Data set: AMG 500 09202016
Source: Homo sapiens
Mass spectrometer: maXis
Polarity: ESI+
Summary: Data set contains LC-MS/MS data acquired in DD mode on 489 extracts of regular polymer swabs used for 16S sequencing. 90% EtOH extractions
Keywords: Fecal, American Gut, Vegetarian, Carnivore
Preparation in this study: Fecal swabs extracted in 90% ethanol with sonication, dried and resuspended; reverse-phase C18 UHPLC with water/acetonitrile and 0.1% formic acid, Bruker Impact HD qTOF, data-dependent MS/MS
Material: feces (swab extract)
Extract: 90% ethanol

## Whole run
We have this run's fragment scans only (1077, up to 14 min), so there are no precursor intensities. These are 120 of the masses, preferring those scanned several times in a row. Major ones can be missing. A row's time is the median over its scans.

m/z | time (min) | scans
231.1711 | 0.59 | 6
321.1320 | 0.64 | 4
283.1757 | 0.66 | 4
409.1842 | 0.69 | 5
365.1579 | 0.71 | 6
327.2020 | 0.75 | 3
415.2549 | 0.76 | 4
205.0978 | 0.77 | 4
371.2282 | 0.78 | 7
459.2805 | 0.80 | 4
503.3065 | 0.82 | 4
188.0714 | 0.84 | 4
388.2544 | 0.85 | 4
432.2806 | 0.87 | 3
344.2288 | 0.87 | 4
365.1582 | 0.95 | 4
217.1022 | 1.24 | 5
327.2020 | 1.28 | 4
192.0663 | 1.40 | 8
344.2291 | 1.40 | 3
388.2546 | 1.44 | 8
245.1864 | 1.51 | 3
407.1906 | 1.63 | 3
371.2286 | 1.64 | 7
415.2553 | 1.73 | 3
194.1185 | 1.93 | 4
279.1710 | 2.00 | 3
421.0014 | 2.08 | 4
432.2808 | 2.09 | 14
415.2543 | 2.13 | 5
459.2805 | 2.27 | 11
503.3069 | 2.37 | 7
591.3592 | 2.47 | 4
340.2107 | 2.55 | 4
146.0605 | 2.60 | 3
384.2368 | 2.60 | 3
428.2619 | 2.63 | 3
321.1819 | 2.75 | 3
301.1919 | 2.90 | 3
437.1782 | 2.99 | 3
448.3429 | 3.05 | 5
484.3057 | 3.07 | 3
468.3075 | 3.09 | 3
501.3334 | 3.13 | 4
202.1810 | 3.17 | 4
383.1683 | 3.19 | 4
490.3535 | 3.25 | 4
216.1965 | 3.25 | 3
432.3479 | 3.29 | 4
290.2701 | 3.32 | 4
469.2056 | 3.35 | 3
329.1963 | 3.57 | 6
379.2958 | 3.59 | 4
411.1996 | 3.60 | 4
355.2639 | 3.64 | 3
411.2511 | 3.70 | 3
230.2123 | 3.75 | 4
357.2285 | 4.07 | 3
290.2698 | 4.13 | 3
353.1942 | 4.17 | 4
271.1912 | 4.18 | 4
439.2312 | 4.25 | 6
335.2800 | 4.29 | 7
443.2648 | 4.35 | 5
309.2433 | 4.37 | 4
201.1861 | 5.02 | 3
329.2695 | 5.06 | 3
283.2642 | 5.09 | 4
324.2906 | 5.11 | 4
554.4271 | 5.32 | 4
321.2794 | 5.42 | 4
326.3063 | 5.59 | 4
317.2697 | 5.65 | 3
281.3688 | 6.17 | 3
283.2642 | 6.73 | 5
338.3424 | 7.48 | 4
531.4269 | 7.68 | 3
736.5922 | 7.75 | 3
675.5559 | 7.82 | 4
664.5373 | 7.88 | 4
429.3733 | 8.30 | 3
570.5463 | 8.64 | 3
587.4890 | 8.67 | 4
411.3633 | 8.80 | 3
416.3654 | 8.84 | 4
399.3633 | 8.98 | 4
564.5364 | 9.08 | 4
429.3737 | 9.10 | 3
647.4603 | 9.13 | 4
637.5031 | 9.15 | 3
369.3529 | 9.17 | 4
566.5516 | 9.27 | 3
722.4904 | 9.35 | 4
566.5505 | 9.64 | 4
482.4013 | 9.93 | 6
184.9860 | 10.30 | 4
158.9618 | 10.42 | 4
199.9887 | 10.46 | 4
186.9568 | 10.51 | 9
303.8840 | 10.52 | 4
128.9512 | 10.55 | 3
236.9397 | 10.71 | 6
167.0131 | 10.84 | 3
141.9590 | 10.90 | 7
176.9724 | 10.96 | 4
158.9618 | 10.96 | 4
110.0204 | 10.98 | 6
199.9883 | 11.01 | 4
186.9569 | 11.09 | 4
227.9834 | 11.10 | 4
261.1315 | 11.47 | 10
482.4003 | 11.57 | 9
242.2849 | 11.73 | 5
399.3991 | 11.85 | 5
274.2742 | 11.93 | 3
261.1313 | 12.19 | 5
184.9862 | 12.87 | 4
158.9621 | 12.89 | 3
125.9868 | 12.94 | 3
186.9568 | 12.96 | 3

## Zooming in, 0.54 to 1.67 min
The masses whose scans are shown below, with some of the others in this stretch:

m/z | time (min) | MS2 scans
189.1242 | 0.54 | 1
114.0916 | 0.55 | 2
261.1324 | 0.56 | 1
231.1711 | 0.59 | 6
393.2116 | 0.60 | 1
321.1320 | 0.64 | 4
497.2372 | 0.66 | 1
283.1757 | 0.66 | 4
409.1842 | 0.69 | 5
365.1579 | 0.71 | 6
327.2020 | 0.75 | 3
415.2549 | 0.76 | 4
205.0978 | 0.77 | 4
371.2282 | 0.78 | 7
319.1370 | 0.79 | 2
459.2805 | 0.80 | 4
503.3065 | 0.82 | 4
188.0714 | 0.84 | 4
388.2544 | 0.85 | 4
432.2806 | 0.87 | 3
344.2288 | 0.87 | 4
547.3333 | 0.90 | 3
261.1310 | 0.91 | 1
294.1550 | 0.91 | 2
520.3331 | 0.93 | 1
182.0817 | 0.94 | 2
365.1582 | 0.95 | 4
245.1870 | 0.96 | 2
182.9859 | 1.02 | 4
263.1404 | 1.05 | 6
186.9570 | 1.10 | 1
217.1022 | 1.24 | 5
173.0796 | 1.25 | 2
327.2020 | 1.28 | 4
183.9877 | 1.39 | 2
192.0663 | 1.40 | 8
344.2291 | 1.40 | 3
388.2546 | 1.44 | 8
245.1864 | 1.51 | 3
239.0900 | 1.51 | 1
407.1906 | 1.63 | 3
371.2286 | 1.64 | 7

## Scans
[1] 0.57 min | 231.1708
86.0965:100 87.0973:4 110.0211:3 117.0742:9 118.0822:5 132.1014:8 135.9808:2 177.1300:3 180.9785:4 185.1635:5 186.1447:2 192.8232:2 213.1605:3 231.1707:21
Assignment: Likely formula C11H22N2O3 ([M+H]+, ion C11H23N2O3+). Likely class: Carboxylic acids and derivatives. This scan alone may not settle the call.
Annotated peaks:
  86.0965 C5H12N+ (loss of C6H11NO3)
  231.1707 C11H23N2O3+ precursor

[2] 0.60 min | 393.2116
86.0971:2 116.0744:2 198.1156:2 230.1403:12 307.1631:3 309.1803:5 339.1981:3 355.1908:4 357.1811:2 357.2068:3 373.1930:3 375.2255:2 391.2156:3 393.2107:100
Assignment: By mass alone: 86.0971 C5H12N+. Often a marker: 86.0971 (leucine or isoleucine immonium); isomers are possible.

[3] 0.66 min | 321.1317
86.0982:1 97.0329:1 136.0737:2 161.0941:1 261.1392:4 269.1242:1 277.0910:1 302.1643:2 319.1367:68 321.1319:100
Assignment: Tentative composition C12H26KO7+. Another ion of the same compound would help confirm this.

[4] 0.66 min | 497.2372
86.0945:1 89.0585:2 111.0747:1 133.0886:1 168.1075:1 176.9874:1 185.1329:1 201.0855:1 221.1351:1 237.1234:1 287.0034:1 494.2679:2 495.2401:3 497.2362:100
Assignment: Not annotated.

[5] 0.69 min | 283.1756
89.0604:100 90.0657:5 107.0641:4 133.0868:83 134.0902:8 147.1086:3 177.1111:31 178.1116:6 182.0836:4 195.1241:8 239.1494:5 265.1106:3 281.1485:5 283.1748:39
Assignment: Tentatively Hexaethylene glycol, OCCOCCOCCOCCOCCOCCO (C12H26O7, [M+H]+). This scan alone may not settle the call.
Structure candidates for C12H26O7 [M+H]+, most likely first:
  52% Hexaethylene glycol, OCCOCCOCCOCCOCCOCCO
  48% other
Annotated peaks:
  89.0604 C4H9O2+ (loss of C8H18O5)
  133.0868 C6H13O3+ (loss of C6H14O4)
  195.1241 C8H19O5+ (loss of C4H8O2)
  239.1494 C10H23O6+ (loss of C2H4O)
  283.1748 C12H27O7+ precursor

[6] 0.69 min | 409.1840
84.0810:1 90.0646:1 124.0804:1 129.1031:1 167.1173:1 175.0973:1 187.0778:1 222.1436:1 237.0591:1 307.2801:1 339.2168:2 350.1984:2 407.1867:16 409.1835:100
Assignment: By mass alone: 129.1031 C6H13N2O+, 84.0810 C5H10N+.

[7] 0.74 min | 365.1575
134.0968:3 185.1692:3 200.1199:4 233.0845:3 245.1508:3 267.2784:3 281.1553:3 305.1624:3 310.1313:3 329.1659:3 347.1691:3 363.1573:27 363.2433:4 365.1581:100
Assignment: By mass alone: 134.0968 C9H12N+.

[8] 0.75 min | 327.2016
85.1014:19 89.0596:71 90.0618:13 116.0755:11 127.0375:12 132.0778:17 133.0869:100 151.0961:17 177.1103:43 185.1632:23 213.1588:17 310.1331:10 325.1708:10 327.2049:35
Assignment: Composition C14H31O8+; not identified further. May be an in-source fragment.
Annotated peaks:
  85.1014 C6H13+
  89.0596 C4H9O2+
  133.0869 C6H13O3+ (loss of C8H18O5)
  151.0961 C6H15O4+ (loss of C8H16O4)
  327.2049 C14H31O8+ precursor

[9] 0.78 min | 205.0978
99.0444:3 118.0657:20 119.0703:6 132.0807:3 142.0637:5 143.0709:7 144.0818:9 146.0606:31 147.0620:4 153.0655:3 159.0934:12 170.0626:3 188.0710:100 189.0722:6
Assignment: Formula C11H12N2O2, ion [M+H]+. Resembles Tryptophan (NC(Cc1c[nH]c2ccccc12)C(=O)O) but not peak for peak; possibly an isomer. Could also be O=C(O)CNCc1c[nH]c2ccccc12.
Annotated peaks:
  118.0657 C8H8N+ (loss of C3H5NO2)
  132.0807 C9H10N+ (loss of C2H3NO2)
  144.0818 C10H10N+ (loss of CH3NO2)
  146.0606 C9H8NO+ (loss of C2H5NO)
  188.0710 C11H10NO2+ (loss of NH3)

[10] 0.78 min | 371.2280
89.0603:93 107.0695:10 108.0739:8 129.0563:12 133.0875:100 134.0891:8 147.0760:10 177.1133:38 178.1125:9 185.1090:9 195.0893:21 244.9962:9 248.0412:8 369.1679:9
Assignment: Tentative composition C16H35O9+.

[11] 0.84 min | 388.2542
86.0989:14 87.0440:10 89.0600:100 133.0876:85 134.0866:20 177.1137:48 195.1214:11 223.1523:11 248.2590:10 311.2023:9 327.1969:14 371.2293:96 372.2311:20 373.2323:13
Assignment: Likely Octaethylene glycol, OCCOCCOCCOCCOCCOCCOCCOCCO (C16H34O9, [M+NH4]+).
Structure candidates for C16H34O9 [M+NH4]+, most likely first:
  85% Octaethylene glycol, OCCOCCOCCOCCOCCOCCOCCOCCO
  15% other
Annotated peaks:
  87.0440 C4H7O2+
  89.0600 C4H9O2+ (piece *CCOCCO)
  177.1137 C8H17O4+ (piece *CCOCCOCCOCCO)
  371.2293 C16H35O9+ (loss of NH3)

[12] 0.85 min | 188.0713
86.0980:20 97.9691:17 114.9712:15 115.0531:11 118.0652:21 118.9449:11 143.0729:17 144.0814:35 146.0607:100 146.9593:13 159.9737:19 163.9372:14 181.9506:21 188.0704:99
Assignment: Appears at about the same time as scan 9, and the two masses fit one molecule, C11H12N2O2, as [M+H]+ there and [M+H-NH3]+ here. That would make the ion C11H10NO2+.
Annotated peaks:
  118.0652 C8H8N+ (loss of C3H2O2)
  143.0729 C10H9N+•
  144.0814 C10H10N+ (loss of CO2)
  146.0607 C9H8NO+ (loss of C2H2O)
  188.0704 C11H10NO2+ precursor

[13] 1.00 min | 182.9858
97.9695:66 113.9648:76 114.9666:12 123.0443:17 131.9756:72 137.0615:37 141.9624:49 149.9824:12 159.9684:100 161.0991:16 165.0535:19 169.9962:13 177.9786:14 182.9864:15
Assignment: Reads as inorganic or metal-containing ion.

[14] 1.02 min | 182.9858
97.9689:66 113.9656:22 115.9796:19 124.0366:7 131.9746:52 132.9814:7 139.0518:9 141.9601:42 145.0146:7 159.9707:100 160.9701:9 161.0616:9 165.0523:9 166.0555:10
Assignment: Reads as inorganic or metal-containing ion.

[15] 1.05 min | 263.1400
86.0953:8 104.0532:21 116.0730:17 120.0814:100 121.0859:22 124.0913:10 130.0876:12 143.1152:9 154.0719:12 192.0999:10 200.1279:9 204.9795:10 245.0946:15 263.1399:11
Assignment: Tentative composition C14H19N2O3+. Likely class: Carboxylic acids and derivatives.
Annotated peaks:
  120.0814 C8H10N+ (loss of C6H9NO3)
  130.0876 C6H12NO2+ (loss of C8H7NO)
  263.1399 C14H19N2O3+ precursor

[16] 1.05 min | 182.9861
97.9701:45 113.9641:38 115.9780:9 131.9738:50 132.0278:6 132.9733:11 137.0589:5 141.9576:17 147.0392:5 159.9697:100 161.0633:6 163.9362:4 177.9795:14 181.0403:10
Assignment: Reads as inorganic or metal-containing ion.

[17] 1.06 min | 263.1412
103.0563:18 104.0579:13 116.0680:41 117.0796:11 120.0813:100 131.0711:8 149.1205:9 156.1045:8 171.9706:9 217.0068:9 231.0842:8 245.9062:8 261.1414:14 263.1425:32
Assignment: By mass alone: 131.0711 C6H11O3+, 120.0813 C8H10N+. Often a marker: 120.0813 (phenylalanine immonium); isomers are possible.

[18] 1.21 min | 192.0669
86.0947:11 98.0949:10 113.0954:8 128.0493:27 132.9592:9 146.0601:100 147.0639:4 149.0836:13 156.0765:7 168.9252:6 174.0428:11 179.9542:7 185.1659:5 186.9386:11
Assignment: Likely formula C10H9NO3 ([M+H]+, ion C10H10NO3+). This scan alone may not settle the call.
Annotated peaks:
  128.0493 C9H6N+ (loss of CH2O2 + H2O)
  146.0601 C9H8NO+ (loss of CH2O2)

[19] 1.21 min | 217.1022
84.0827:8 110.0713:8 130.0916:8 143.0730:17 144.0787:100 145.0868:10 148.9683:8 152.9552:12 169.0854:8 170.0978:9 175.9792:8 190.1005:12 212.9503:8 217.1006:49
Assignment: Unassigned.

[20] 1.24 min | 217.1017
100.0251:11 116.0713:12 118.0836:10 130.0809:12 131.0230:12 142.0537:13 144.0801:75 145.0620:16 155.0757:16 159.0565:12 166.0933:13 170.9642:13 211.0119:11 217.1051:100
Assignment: By mass alone: 116.0713 C5H10NO2+.

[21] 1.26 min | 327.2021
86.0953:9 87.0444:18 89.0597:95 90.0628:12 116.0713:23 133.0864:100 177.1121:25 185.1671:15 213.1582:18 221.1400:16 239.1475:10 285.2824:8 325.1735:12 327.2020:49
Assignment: Tentatively heptaethylene glycol, OCCOCCOCCOCCOCCOCCOCCO (C14H30O8, [M+H]+). This scan alone may not settle the call.
Structure candidates for C14H30O8 [M+H]+, most likely first:
  52% heptaethylene glycol, OCCOCCOCCOCCOCCOCCOCCO
  48% other
Annotated peaks:
  87.0444 C4H7O2+
  89.0597 C4H9O2+
  133.0864 C6H13O3+ (loss of C8H18O5)
  177.1121 C8H17O4+ (loss of C6H14O4)
  221.1400 C10H21O5+ (loss of C4H10O3)
  327.2020 C14H31O8+ precursor

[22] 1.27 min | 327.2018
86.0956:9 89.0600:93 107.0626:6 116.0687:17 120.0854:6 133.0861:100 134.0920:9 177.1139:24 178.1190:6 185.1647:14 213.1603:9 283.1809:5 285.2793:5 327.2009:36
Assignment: Tentatively heptaethylene glycol, OCCOCCOCCOCCOCCOCCOCCO (C14H30O8, [M+H]+). This scan alone may not settle the call.
Structure candidates for C14H30O8 [M+H]+, most likely first:
  52% heptaethylene glycol, OCCOCCOCCOCCOCCOCCOCCO
  48% other
Annotated peaks:
  89.0600 C4H9O2+
  133.0861 C6H13O3+ (loss of C8H18O5)
  327.2009 C14H31O8+ precursor

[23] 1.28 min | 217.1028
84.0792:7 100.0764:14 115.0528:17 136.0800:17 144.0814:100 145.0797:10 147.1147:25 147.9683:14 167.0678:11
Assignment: By mass alone: 100.0764 C5H10NO+.

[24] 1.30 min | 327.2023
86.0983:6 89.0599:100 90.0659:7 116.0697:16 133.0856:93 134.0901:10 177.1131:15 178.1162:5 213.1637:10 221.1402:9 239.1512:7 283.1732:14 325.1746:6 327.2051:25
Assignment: Tentatively heptaethylene glycol, OCCOCCOCCOCCOCCOCCOCCO (C14H30O8, [M+H]+). This scan alone may not settle the call.
Structure candidates for C14H30O8 [M+H]+, most likely first:
  52% heptaethylene glycol, OCCOCCOCCOCCOCCOCCOCCO
  48% other
Annotated peaks:
  89.0599 C4H9O2+
  133.0856 C6H13O3+ (loss of C8H18O5)
  177.1131 C8H17O4+ (loss of C6H14O4)
  221.1402 C10H21O5+ (loss of C4H10O3)
  327.2051 C14H31O8+ precursor

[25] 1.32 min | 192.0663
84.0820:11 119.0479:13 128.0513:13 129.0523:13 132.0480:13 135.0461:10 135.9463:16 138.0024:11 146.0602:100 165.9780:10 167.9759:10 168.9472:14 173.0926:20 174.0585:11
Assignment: Likely formula C10H9NO3 ([M+H]+, ion C10H10NO3+).

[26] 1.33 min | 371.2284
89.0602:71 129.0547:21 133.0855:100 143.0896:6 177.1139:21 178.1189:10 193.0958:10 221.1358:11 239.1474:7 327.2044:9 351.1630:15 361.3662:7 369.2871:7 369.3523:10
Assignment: Tentative composition C16H35O9+. This scan alone may not settle the call.
Annotated peaks:
  89.0602 C4H9O2+
  129.0547 C6H9O3+
  133.0855 C6H13O3+

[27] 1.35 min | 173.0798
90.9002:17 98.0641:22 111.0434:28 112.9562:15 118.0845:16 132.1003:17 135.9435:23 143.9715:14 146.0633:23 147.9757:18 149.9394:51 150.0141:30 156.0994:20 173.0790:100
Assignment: Not annotated.

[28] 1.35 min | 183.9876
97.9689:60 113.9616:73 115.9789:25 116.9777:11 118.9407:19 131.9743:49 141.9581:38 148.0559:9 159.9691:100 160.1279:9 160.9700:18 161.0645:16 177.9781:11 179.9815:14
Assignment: Reads as inorganic or metal-containing ion.

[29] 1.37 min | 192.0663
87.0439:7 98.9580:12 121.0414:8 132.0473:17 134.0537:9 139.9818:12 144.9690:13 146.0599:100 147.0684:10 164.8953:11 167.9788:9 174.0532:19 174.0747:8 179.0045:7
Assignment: Likely formula C10H9NO3 ([M+H]+, ion C10H10NO3+).
Structure candidates for C10H9NO3 [M+H]+, most likely first:
  17% (2-oxo-2,3-dihydro-1H-indol-3-yl)acetic acid, O=C(O)CC1C(O)=Nc2ccccc21
  83% other
Annotated peaks:
  87.0439 C4H7O2+ (loss of C6H3NO)
  146.0599 C9H8NO+ (loss of CH2O2)

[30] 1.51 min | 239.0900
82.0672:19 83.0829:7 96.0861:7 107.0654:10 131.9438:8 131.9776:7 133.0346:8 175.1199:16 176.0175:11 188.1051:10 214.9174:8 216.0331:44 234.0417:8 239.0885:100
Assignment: Unassigned.

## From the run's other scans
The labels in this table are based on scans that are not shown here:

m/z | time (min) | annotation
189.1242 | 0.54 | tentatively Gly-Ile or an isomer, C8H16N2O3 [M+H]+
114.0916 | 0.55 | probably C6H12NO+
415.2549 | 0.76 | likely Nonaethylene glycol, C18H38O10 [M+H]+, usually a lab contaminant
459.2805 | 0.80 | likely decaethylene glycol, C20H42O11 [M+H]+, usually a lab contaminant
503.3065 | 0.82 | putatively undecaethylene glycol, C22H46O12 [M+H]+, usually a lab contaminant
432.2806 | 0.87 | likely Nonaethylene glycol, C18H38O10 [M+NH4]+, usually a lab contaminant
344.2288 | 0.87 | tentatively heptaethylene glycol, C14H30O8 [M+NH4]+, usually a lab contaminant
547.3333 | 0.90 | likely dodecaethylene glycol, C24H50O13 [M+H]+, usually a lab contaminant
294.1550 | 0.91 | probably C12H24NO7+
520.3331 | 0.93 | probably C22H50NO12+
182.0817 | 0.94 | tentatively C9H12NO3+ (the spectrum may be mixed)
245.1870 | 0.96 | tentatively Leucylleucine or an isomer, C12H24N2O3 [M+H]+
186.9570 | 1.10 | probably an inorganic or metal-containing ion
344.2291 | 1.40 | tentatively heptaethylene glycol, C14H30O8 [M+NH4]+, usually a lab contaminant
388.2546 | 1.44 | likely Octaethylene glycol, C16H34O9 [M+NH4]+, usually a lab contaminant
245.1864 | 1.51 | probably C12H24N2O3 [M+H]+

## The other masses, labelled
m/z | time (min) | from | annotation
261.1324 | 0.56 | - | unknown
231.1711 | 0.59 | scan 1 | probably C11H22N2O3 [M+H]+
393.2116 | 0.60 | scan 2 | unknown
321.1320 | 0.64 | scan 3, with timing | probably [M+K]+ of the molecule that gives 283.1757 (tentatively Hexaethylene glycol), usually a lab contaminant
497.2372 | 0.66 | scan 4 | unknown
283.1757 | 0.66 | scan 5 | tentatively Hexaethylene glycol, C12H26O7 [M+H]+, usually a lab contaminant
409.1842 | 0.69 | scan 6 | unknown
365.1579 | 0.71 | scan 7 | unknown
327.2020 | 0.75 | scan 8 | C14H31O8+, in a PEG-type series, so probably a contaminant
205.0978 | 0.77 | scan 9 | tentatively Tryptophan or an isomer, C11H12N2O2 [M+H]+
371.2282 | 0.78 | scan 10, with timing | probably [M+H]+ of the molecule that gives 388.2544 (likely Octaethylene glycol), usually a lab contaminant
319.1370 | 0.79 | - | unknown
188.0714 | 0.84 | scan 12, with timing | probably [M+H-NH3]+ of the molecule that gives 205.0978 (tentatively Tryptophan or an isomer)
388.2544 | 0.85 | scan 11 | likely Octaethylene glycol, C16H34O9 [M+NH4]+, usually a lab contaminant
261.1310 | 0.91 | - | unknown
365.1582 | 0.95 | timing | probably [M+K]+ of the molecule that gives 344.2288 (tentatively heptaethylene glycol), usually a lab contaminant
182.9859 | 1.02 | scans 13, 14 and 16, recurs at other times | probably an inorganic or metal-containing ion (perhaps background, or a peak's tail)
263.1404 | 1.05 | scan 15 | tentatively C14H19N2O3+
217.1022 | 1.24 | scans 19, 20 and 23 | unknown
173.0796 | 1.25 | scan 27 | unknown
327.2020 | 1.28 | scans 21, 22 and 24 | tentatively heptaethylene glycol, C14H30O8 [M+H]+, usually a lab contaminant
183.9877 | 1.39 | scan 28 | probably an inorganic or metal-containing ion
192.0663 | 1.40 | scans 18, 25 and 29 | probably C10H9NO3 [M+H]+
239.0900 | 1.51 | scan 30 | unknown
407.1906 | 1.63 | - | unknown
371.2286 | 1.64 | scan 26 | tentatively C16H35O9+

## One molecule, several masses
- At 0.66 min, 2 masses probably come from one molecule, tentatively Hexaethylene glycol (C12H26O7), usually a lab contaminant: 283.1757 [M+H]+ and 321.1320 [M+K]+.
- At 0.77 min, 2 masses probably come from one molecule, tentatively Tryptophan or an isomer (C11H12N2O2): 205.0978 [M+H]+ and 188.0714 [M+H-NH3]+.
- At 0.85 min, 2 masses probably come from one molecule, likely Octaethylene glycol (C16H34O9), usually a lab contaminant: 388.2544 [M+NH4]+ and 371.2282 [M+H]+.
- At 0.87 min, 2 masses probably come from one molecule, tentatively heptaethylene glycol (C14H30O8), usually a lab contaminant: 344.2288 [M+NH4]+ and 365.1582 [M+K]+.